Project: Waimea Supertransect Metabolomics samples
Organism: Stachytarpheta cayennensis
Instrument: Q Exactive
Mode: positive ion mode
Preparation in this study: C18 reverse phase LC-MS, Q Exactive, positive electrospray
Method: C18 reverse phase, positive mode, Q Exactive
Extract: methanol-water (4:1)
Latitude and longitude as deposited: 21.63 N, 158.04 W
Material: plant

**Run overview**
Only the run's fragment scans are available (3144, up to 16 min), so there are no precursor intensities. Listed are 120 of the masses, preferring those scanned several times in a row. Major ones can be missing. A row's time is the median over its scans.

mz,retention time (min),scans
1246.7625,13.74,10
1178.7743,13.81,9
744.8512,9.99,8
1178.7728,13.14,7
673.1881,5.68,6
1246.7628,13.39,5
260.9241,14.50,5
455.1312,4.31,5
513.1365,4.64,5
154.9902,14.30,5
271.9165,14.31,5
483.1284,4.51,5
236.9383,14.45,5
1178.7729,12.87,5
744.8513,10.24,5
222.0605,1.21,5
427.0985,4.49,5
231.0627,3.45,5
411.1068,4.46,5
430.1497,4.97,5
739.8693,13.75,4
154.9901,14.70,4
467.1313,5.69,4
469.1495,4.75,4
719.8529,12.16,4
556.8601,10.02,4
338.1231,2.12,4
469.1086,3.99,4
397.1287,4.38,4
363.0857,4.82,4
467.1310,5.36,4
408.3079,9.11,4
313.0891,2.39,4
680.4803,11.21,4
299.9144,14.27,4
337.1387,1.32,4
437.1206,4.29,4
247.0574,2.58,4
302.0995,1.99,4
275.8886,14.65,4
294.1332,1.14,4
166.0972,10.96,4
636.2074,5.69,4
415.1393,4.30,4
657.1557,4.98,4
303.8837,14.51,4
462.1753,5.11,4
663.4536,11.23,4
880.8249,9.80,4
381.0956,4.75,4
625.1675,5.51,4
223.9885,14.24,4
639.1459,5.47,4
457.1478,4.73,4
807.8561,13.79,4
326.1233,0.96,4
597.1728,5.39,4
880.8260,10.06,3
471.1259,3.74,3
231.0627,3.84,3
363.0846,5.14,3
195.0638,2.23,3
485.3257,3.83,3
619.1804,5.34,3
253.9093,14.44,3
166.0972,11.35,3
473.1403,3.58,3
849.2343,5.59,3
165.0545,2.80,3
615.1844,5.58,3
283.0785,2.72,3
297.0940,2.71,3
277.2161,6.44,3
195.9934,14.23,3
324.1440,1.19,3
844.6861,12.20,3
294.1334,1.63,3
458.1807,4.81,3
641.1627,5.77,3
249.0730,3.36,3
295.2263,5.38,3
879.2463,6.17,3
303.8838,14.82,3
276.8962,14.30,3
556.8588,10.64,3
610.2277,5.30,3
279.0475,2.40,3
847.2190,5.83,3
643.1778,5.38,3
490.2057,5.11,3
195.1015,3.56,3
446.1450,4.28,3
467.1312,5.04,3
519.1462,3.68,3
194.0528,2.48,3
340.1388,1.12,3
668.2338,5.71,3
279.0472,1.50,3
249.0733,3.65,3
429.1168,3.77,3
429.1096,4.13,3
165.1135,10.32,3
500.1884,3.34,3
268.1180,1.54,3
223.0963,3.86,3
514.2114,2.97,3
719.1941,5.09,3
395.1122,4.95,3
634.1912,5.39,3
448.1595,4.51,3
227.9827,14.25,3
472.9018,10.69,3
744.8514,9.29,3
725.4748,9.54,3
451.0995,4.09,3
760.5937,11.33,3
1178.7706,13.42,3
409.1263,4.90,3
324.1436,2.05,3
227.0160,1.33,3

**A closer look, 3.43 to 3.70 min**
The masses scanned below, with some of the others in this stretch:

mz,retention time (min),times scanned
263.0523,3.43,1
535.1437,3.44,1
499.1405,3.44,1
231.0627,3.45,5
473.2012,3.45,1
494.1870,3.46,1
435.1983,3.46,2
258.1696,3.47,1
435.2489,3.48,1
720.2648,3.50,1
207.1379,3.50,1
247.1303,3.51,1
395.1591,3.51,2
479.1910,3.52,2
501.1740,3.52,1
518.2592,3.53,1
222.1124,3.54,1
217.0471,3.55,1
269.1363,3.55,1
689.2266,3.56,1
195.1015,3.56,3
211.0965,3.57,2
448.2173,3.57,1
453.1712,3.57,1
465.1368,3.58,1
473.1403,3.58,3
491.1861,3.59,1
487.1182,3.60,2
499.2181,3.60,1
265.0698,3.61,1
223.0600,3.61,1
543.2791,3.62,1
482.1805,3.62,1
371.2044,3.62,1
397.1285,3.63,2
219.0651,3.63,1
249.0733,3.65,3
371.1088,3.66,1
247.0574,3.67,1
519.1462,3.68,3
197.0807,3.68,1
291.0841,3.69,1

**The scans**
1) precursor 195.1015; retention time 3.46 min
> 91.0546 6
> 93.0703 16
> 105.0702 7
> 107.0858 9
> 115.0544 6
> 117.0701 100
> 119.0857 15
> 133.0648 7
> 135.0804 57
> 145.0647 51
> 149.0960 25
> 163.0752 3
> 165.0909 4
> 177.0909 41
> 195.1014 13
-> Composition C11H15O3+; not identified further. Confidence 1.00.
Assigned peaks: 195.1014 C11H15O3+ (precursor) | 177.0909 C11H13O2+ loss of H2O | 149.0960 C10H13O+ loss of CH2O2 | 145.0647 C10H9O+ | 135.0804 C9H11O+ loss of C2H4O2 | 133.0648 C9H9O+ loss of C2H6O2 | 119.0857 C9H11+ loss of C2H4O3 | 117.0701 C9H9+ loss of C2H6O3 | 115.0544 C9H7+ | 107.0858 C8H11+ loss of C3H4O3 | 105.0702 C8H9+ loss of C3H6O3 | 93.0703 C7H9+ | 91.0546 C7H7+

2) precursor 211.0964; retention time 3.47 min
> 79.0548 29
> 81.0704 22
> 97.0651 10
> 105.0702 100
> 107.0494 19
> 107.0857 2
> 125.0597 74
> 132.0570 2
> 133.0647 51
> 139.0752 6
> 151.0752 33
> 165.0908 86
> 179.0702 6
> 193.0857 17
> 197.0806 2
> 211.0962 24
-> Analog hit: 1-acetyl-2,4-dimethoxybenzene | COc1ccc(C(C)=O)c(OC)c1 | [M+H]+ | delta +30.0106 | +CH2O. So [M+H]+ of C11H14O4. Treat the relationship as a lead only.
Assigned peaks: 211.0962 C11H15O4+ (precursor) | 193.0857 C11H13O3+ loss of H2O | 165.0908 C10H13O2+ loss of CH2O2 | 151.0752 C9H11O2+ loss of C2H4O2 | 139.0752 C8H11O2+ loss of C3H4O2 | 133.0647 C9H9O+ loss of C2H6O3 | 125.0597 C7H9O2+ loss of C4H6O2 | 107.0857 C8H11+ | 107.0494 C7H7O+ | 105.0702 C8H9+ | 79.0548 C6H7+

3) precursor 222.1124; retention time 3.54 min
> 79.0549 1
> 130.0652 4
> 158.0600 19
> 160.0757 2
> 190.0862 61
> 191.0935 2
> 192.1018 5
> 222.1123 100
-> Composition C12H16NO3+; not identified further. Confidence 1.00.
Assigned peaks: 222.1123 C12H16NO3+ (precursor) | 192.1018 C11H14NO2+ loss of CH2O | 190.0862 C11H12NO2+ loss of CH4O | 158.0600 C10H8NO+ | 130.0652 C9H8N+ loss of C3H8O3

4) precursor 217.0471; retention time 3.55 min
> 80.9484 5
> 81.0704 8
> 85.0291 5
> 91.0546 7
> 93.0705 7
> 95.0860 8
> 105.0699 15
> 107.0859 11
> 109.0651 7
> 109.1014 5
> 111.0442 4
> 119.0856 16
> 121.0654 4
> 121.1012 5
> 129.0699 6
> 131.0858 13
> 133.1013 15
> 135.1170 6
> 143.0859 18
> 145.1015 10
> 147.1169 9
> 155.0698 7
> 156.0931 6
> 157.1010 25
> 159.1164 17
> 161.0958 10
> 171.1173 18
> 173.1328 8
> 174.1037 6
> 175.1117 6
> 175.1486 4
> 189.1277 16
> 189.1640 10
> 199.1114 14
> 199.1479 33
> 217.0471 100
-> Best ion formula, uncertain: C10H10NaO4+. Possibly formed in the source.

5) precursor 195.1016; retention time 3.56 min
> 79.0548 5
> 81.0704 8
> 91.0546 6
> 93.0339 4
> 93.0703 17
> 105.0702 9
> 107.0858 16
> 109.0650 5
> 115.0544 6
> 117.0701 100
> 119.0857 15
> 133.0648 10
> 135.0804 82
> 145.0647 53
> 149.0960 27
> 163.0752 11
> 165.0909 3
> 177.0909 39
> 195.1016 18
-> Composition C11H15O3+; not identified further. Confidence 1.00.
Assigned peaks: 195.1016 C11H15O3+ (precursor) | 177.0909 C11H13O2+ loss of H2O | 163.0752 C10H11O2+ loss of CH4O | 149.0960 C10H13O+ loss of CH2O2 | 145.0647 C10H9O+ | 135.0804 C9H11O+ loss of C2H4O2 | 133.0648 C9H9O+ loss of C2H6O2 | 119.0857 C9H11+ loss of C2H4O3 | 117.0701 C9H9+ loss of C2H6O3 | 115.0544 C9H7+ | 109.0650 C7H9O+ loss of C4H6O2 | 107.0858 C8H11+ loss of C3H4O3 | 105.0702 C8H9+ loss of C3H6O3 | 93.0703 C7H9+ | 93.0339 C6H5O+ | 91.0546 C7H7+ | 81.0704 C6H9+ | 79.0548 C6H7+

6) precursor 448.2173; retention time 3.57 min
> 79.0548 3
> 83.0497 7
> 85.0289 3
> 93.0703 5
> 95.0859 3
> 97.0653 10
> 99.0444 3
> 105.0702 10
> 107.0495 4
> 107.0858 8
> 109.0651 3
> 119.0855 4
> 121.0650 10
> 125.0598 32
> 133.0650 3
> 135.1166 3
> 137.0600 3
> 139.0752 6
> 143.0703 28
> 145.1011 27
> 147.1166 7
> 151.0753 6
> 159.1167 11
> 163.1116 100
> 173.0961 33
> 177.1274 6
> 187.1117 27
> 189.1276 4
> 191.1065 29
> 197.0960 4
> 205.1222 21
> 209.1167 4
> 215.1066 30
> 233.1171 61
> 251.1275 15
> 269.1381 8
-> Ion C20H34NO10+, likely [M+NH4]+ of C20H30O10; structure open. Confidence 0.99.
Ranked candidates for C20H30O10 [M+NH4]+: CC(C=CC(=O)O)=CC=CCC(OC1OC(CO)C(O)C(O)C1O)C(C)CC(=O)O: 0.41 | not listed: 0.59
Assigned peaks: 269.1381 C14H21O5+ | 251.1275 C14H19O4+ | 233.1171 C14H17O3+ | 215.1066 C14H15O2+ | 209.1167 C12H17O3+ | 205.1222 C13H17O2+ | 197.0960 C14H13O+ | 191.1065 C12H15O2+ | 189.1276 C13H17O+ | 187.1117 C13H15O+ | 177.1274 C12H17O+ | 173.0961 C12H13O+ | 163.1116 C11H15O+ | 159.1167 C12H15+ | 151.0753 C9H11O2+ | 147.1166 C11H15+ | 145.1011 C11H13+ | 143.0703 C7H11O3+ | 139.0752 C8H11O2+ | 125.0598 C7H9O2+ | 121.0650 C8H9O+ | 107.0858 C8H11+ | 105.0702 C8H9+ | 97.0653 C6H9O+ | 93.0703 C7H9+ | 83.0497 C5H7O+

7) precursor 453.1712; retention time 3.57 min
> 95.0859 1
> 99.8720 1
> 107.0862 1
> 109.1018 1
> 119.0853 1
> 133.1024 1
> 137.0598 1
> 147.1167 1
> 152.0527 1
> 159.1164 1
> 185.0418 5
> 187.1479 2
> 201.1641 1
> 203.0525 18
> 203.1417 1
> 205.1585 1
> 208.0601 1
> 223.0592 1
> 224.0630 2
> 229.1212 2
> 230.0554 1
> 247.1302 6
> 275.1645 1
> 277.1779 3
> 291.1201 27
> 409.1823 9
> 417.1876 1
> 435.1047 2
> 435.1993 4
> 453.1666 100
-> Appears at about the same time as scan 6, and together they fit one molecule, C20H30O10, as [M+NH4]+ there and [M+Na]+ here. Going by this scan only: Mass differences fit CO2 to 409.1823, C6H10O5 to 291.1201. Formula: undetermined. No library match.

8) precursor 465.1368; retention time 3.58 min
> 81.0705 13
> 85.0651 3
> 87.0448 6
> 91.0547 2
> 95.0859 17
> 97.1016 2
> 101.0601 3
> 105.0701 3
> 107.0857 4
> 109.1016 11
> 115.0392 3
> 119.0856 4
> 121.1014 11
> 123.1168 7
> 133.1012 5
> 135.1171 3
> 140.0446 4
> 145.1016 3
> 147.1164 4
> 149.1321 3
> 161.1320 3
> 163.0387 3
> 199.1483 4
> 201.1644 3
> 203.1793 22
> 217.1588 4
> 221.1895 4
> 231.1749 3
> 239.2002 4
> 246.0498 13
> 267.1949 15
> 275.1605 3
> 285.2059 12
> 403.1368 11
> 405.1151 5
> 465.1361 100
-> Fragments with one fitting formula: 145.1016 C11H13+, 135.1171 C10H15+, 133.1012 C10H13+, 123.1168 C9H15+, 121.1014 C9H13+, 119.0856 C9H11+, 115.0392 C5H7O3+, 109.1016 C8H13+, 107.0857 C8H11+, 105.0701 C8H9+, 101.0601 C5H9O2+, 97.1016 C7H13+, 95.0859 C7H11+, 91.0547 C7H7+, 87.0448 C4H7O2+, 85.0651 C5H9O+, 81.0705 C6H9+. Formula: undetermined. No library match.

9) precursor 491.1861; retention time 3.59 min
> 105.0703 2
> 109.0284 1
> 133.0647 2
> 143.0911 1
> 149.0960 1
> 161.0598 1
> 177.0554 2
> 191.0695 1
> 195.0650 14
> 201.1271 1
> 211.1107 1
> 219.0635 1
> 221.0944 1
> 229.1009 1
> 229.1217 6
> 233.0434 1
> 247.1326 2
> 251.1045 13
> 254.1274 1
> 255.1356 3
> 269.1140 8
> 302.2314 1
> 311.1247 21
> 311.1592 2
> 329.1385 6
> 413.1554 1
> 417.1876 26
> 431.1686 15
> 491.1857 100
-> Mass differences fit C2H2O3 to 417.1876, C6H12O6 to 311.1247. Fragments with one fitting formula: 149.0960 C10H13O+, 105.0703 C8H9+. Formula: undetermined. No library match.

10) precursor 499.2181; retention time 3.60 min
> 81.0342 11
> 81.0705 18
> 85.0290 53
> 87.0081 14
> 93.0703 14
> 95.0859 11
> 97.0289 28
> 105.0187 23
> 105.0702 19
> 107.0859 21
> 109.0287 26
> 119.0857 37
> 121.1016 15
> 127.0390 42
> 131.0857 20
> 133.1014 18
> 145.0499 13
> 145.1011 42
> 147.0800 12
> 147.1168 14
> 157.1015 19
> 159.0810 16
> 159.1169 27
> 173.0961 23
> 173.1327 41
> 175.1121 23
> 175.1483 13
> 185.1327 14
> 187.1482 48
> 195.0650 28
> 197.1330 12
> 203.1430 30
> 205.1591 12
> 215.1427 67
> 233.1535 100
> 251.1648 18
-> Ion C24H35O11+, likely [M+H]+ of C24H34O11; structure open. Confidence 0.94.
Assigned peaks: 251.1648 C15H23O3+ | 233.1535 C15H21O2+ | 215.1427 C15H19O+ | 205.1591 C14H21O+ | 203.1430 C14H19O+ | 197.1330 C15H17+ | 195.0650 C10H11O4+ | 187.1482 C14H19+ | 185.1327 C14H17+ | 175.1483 C13H19+ | 175.1121 C12H15O+ | 173.1327 C13H17+ | 173.0961 C12H13O+ | 159.1169 C12H15+ | 159.0810 C11H11O+ | 157.1015 C12H13+ | 147.1168 C11H15+ | 147.0800 C10H11O+ | 145.1011 C11H13+ | 145.0499 C6H9O4+ | 133.1014 C10H13+ | 131.0857 C10H11+ | 127.0390 C6H7O3+ | 121.1016 C9H13+ | 119.0857 C9H11+ | 109.0287 C6H5O2+ | 107.0859 C8H11+ | 105.0702 C8H9+ | 105.0187 C3H5O4+ | 97.0289 C5H5O2+ | 95.0859 C7H11+ | 93.0703 C7H9+ | 87.0081 C3H3O3+ | 85.0290 C4H5O2+ | 81.0705 C6H9+ | 81.0342 C5H5O+

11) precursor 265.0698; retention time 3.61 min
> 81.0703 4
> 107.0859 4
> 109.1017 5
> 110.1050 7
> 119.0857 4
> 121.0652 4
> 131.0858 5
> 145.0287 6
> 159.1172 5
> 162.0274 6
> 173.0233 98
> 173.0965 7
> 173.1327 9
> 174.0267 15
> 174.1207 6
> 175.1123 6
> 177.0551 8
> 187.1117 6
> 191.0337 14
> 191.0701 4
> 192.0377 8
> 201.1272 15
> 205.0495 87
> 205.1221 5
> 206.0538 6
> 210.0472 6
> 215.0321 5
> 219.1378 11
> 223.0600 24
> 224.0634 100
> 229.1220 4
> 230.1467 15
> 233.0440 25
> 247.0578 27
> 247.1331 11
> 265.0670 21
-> Composition C12H10N4NaO2+; not identified further. Confidence 0.94. Likely class: Pteridines and derivatives. This ion alone may not settle the call.
Assigned peaks: 265.0670 C12H10N4NaO2+ (precursor) | 233.0440 C11H6N4NaO+ loss of CH4O | 223.0600 C10H8N4NaO+ loss of C2H2O | 205.0495 C10H6N4Na+ loss of C2H4O2 | 162.0274 C5H5N3NaO2+ | 145.0287 C9H5O2+

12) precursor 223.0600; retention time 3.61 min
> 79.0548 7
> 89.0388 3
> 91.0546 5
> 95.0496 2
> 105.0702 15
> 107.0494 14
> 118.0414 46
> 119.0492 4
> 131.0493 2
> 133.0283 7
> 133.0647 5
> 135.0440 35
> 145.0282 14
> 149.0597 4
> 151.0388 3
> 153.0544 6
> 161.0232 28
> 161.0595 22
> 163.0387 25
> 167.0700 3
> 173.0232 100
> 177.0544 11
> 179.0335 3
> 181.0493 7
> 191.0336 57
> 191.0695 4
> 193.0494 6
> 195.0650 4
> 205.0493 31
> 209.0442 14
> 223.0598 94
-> Composition C11H11O5+; not identified further. Confidence 1.00.
Assigned peaks: 223.0598 C11H11O5+ (precursor) | 209.0442 C10H9O5+ loss of CH2 | 205.0493 C11H9O4+ loss of H2O | 195.0650 C10H11O4+ loss of CO | 193.0494 C10H9O4+ loss of CH2O | 191.0336 C10H7O4+ loss of CH4O | 181.0493 C9H9O4+ loss of C2H2O | 177.0544 C10H9O3+ loss of CH2O2 | 163.0387 C9H7O3+ loss of C2H4O2 | 161.0595 C10H9O2+ loss of CH2O3 | 161.0232 C9H5O3+ loss of C2H6O2 | 153.0544 C8H9O3+ loss of C3H2O2 | 149.0597 C9H9O2+ loss of C2H2O3 | 145.0282 C9H5O2+ loss of C2H6O3 | 135.0440 C8H7O2+ loss of C3H4O3 | 133.0647 C9H9O+ loss of C2H2O4 | 133.0283 C8H5O2+ loss of C3H6O3 | 118.0414 C8H6O+• | 107.0494 C7H7O+ | 105.0702 C8H9+ | 91.0546 C7H7+ | 79.0548 C6H7+

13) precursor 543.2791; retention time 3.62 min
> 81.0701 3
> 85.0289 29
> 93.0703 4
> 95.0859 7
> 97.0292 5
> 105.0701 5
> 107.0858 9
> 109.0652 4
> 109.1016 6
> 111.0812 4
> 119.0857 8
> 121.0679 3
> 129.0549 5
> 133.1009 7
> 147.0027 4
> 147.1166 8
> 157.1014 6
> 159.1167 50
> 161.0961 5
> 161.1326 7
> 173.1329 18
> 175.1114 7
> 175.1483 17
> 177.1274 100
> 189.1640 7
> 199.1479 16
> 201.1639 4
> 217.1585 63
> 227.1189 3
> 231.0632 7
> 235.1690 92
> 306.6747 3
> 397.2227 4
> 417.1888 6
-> Composition C27H43O11+; not identified further. Confidence 0.99.
Assigned peaks: 397.2227 C21H33O7+ | 235.1690 C15H23O2+ | 217.1585 C15H21O+ | 199.1479 C15H19+ | 189.1640 C14H21+ | 177.1274 C12H17O+ | 175.1483 C13H19+ | 175.1114 C12H15O+ | 173.1329 C13H17+ | 161.1326 C12H17+ | 161.0961 C11H13O+ | 159.1167 C12H15+ | 157.1014 C12H13+ | 147.1166 C11H15+ | 133.1009 C10H13+ | 129.0549 C6H9O3+ | 119.0857 C9H11+ | 109.1016 C8H13+ | 109.0652 C7H9O+ | 107.0858 C8H11+ | 105.0701 C8H9+ | 97.0292 C5H5O2+ | 95.0859 C7H11+ | 85.0289 C4H5O2+

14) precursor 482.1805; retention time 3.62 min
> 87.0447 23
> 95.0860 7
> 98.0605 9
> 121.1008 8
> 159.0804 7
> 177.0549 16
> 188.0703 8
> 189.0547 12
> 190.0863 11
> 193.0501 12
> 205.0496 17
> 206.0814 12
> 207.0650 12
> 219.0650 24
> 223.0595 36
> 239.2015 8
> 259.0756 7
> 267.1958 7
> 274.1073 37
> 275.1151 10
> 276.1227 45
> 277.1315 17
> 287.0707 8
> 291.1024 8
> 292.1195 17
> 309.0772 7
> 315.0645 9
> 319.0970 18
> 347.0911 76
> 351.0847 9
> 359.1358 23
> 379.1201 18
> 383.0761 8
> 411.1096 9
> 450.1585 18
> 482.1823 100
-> Best ion formula, uncertain: C26H28NO8+. Confidence 0.70.
Assigned peaks: 482.1823 C26H28NO8+ (precursor) | 411.1096 C22H19O8+ loss of C4H9N | 383.0761 C20H15O8+ loss of C6H13N | 379.1201 C25H17NO3+• | 359.1358 C19H21NO6+• | 347.0911 C21H15O5+ | 319.0970 C20H15O4+ | 309.0772 C18H13O5+ | 292.1195 C15H18NO5+ | 291.1024 C19H15O3+ | 287.0707 C19H11O3+ | 277.1315 C15H19NO4+• | 276.1227 C15H18NO4+ | 275.1151 C15H17NO4+• | 274.1073 C15H16NO4+ | 259.0756 C18H11O2+ | 219.0650 C12H11O4+ | 207.0650 C11H11O4+ | 206.0814 C11H12NO3+ | 205.0496 C11H9O4+ | 193.0501 C10H9O4+ | 190.0863 C11H12NO2+ | 189.0547 C11H9O3+ | 188.0703 C11H10NO2+ | 177.0549 C10H9O3+ | 159.0804 C11H11O+ | 121.1008 C9H13+ | 98.0605 C5H8NO+ | 95.0860 C7H11+ | 87.0447 C4H7O2+

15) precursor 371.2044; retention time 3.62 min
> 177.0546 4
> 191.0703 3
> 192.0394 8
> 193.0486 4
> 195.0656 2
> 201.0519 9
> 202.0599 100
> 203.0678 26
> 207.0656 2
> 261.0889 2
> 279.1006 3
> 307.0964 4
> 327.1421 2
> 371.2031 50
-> Tentative formulas, best first: C17H32NaO7+ 0.08. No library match.

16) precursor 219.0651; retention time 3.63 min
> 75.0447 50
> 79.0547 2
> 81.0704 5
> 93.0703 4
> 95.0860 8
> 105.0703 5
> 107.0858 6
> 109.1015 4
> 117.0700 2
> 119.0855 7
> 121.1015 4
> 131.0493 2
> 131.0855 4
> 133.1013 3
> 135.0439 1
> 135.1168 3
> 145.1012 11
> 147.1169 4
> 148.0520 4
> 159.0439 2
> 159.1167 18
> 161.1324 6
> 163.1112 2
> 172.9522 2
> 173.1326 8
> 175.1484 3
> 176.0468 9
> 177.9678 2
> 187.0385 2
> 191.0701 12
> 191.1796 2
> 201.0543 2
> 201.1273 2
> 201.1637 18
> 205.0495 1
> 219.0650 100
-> Composition C12H11O4+; not identified further.

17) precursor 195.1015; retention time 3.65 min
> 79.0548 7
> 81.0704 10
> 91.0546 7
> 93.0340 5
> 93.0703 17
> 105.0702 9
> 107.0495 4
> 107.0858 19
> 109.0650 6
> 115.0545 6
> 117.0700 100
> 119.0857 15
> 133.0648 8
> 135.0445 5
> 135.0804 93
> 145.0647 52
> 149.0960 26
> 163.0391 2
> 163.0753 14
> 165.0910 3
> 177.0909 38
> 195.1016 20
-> Composition C11H15O3+; not identified further. Confidence 1.00.
Assigned peaks: 195.1016 C11H15O3+ (precursor) | 177.0909 C11H13O2+ loss of H2O | 163.0753 C10H11O2+ loss of CH4O | 149.0960 C10H13O+ loss of CH2O2 | 145.0647 C10H9O+ | 135.0804 C9H11O+ loss of C2H4O2 | 135.0445 C8H7O2+ loss of C3H8O | 133.0648 C9H9O+ loss of C2H6O2 | 119.0857 C9H11+ loss of C2H4O3 | 117.0700 C9H9+ loss of C2H6O3 | 115.0545 C9H7+ | 109.0650 C7H9O+ loss of C4H6O2 | 107.0858 C8H11+ loss of C3H4O3 | 105.0702 C8H9+ loss of C3H6O3 | 93.0703 C7H9+ | 93.0340 C6H5O+ | 91.0546 C7H7+ | 81.0704 C6H9+ | 79.0548 C6H7+

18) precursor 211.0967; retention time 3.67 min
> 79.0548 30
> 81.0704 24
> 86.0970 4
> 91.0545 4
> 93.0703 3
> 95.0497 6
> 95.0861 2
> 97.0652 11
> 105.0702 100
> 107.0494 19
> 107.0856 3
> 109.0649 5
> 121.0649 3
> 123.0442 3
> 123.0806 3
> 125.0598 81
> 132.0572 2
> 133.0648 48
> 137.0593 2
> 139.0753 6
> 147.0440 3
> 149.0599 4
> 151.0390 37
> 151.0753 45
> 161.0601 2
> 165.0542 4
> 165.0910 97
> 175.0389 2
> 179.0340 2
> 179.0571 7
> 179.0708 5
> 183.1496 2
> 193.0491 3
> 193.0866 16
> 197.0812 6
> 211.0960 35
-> Composition C11H15O4+; not identified further. Confidence 1.00.
Ranked candidates for C11H14O4 [M+H]+: COC(=O)C1CC=CC2(C)COC(=O)C12: 0.04 | COC(=O)C1CC=CC2C(C)OC(=O)C12: 0.03 | COC(=O)C1COC(=O)C2=C(C)CCC21 (in silico): 0.03 | not listed: 0.90
Assigned peaks: 211.0960 C11H15O4+ (precursor) | 197.0812 C10H13O4+ loss of CH2 | 193.0866 C11H13O3+ loss of H2O | 179.0708 C10H11O3+ loss of CH4O | 165.0910 C10H13O2+ loss of CH2O2 | 151.0753 C9H11O2+ loss of C2H4O2 | 151.0390 C8H7O3+ loss of C3H8O | 149.0599 C9H9O2+ loss of C2H6O2 | 139.0753 C8H11O2+ loss of C3H4O2 | 133.0648 C9H9O+ loss of C2H6O3 | 125.0598 C7H9O2+ loss of C4H6O2 | 109.0649 C7H9O+ | 107.0494 C7H7O+ | 105.0702 C8H9+ | 97.0652 C6H9O+ | 95.0497 C6H7O+ | 81.0704 C6H9+ | 79.0548 C6H7+

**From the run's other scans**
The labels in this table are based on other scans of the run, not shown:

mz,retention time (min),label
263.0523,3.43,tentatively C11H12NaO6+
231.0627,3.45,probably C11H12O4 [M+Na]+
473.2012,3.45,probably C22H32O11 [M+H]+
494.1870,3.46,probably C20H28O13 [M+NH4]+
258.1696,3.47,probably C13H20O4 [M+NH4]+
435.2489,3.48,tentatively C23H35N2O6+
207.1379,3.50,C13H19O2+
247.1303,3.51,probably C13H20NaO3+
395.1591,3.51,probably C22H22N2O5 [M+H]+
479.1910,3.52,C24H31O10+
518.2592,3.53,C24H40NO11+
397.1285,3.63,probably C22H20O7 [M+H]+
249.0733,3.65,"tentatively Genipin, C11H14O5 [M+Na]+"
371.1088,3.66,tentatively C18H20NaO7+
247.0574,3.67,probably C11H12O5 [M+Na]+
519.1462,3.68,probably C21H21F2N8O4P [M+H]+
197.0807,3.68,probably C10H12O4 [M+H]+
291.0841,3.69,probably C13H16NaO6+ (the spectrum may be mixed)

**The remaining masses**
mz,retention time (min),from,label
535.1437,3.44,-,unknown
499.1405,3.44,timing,probably [M+Na]+ of the molecule that gives 494.1870 (C20H28O13)
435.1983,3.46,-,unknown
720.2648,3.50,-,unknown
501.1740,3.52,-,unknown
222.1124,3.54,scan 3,C12H16NO3+
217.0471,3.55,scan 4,tentatively C10H10NaO4+
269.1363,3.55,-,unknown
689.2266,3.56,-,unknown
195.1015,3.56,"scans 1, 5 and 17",C11H15O3+
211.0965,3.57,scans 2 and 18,probably C11H14O4 [M+H]+
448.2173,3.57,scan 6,probably C20H30O10 [M+NH4]+
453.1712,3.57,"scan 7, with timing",probably [M+Na]+ of the molecule that gives 448.2173 (C20H30O10)
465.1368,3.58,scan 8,unknown
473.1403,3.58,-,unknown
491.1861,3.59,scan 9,unknown
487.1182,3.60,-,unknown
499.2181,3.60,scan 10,probably C24H34O11 [M+H]+
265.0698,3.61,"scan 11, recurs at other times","probably C12H10N4NaO2+ (perhaps background, or a peak's tail)"
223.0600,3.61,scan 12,C11H11O5+
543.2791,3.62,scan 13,C27H43O11+
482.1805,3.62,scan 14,tentatively C26H28NO8+
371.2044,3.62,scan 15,unknown
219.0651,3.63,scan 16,probably C12H11O4+

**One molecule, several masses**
- At 3.46 min, 2 masses probably come from one molecule, C20H28O13: 494.1870 [M+NH4]+ and 499.1405 [M+Na]+.
- At 3.57 min, 2 masses probably come from one molecule, C20H30O10: 448.2173 [M+NH4]+ and 453.1712 [M+Na]+.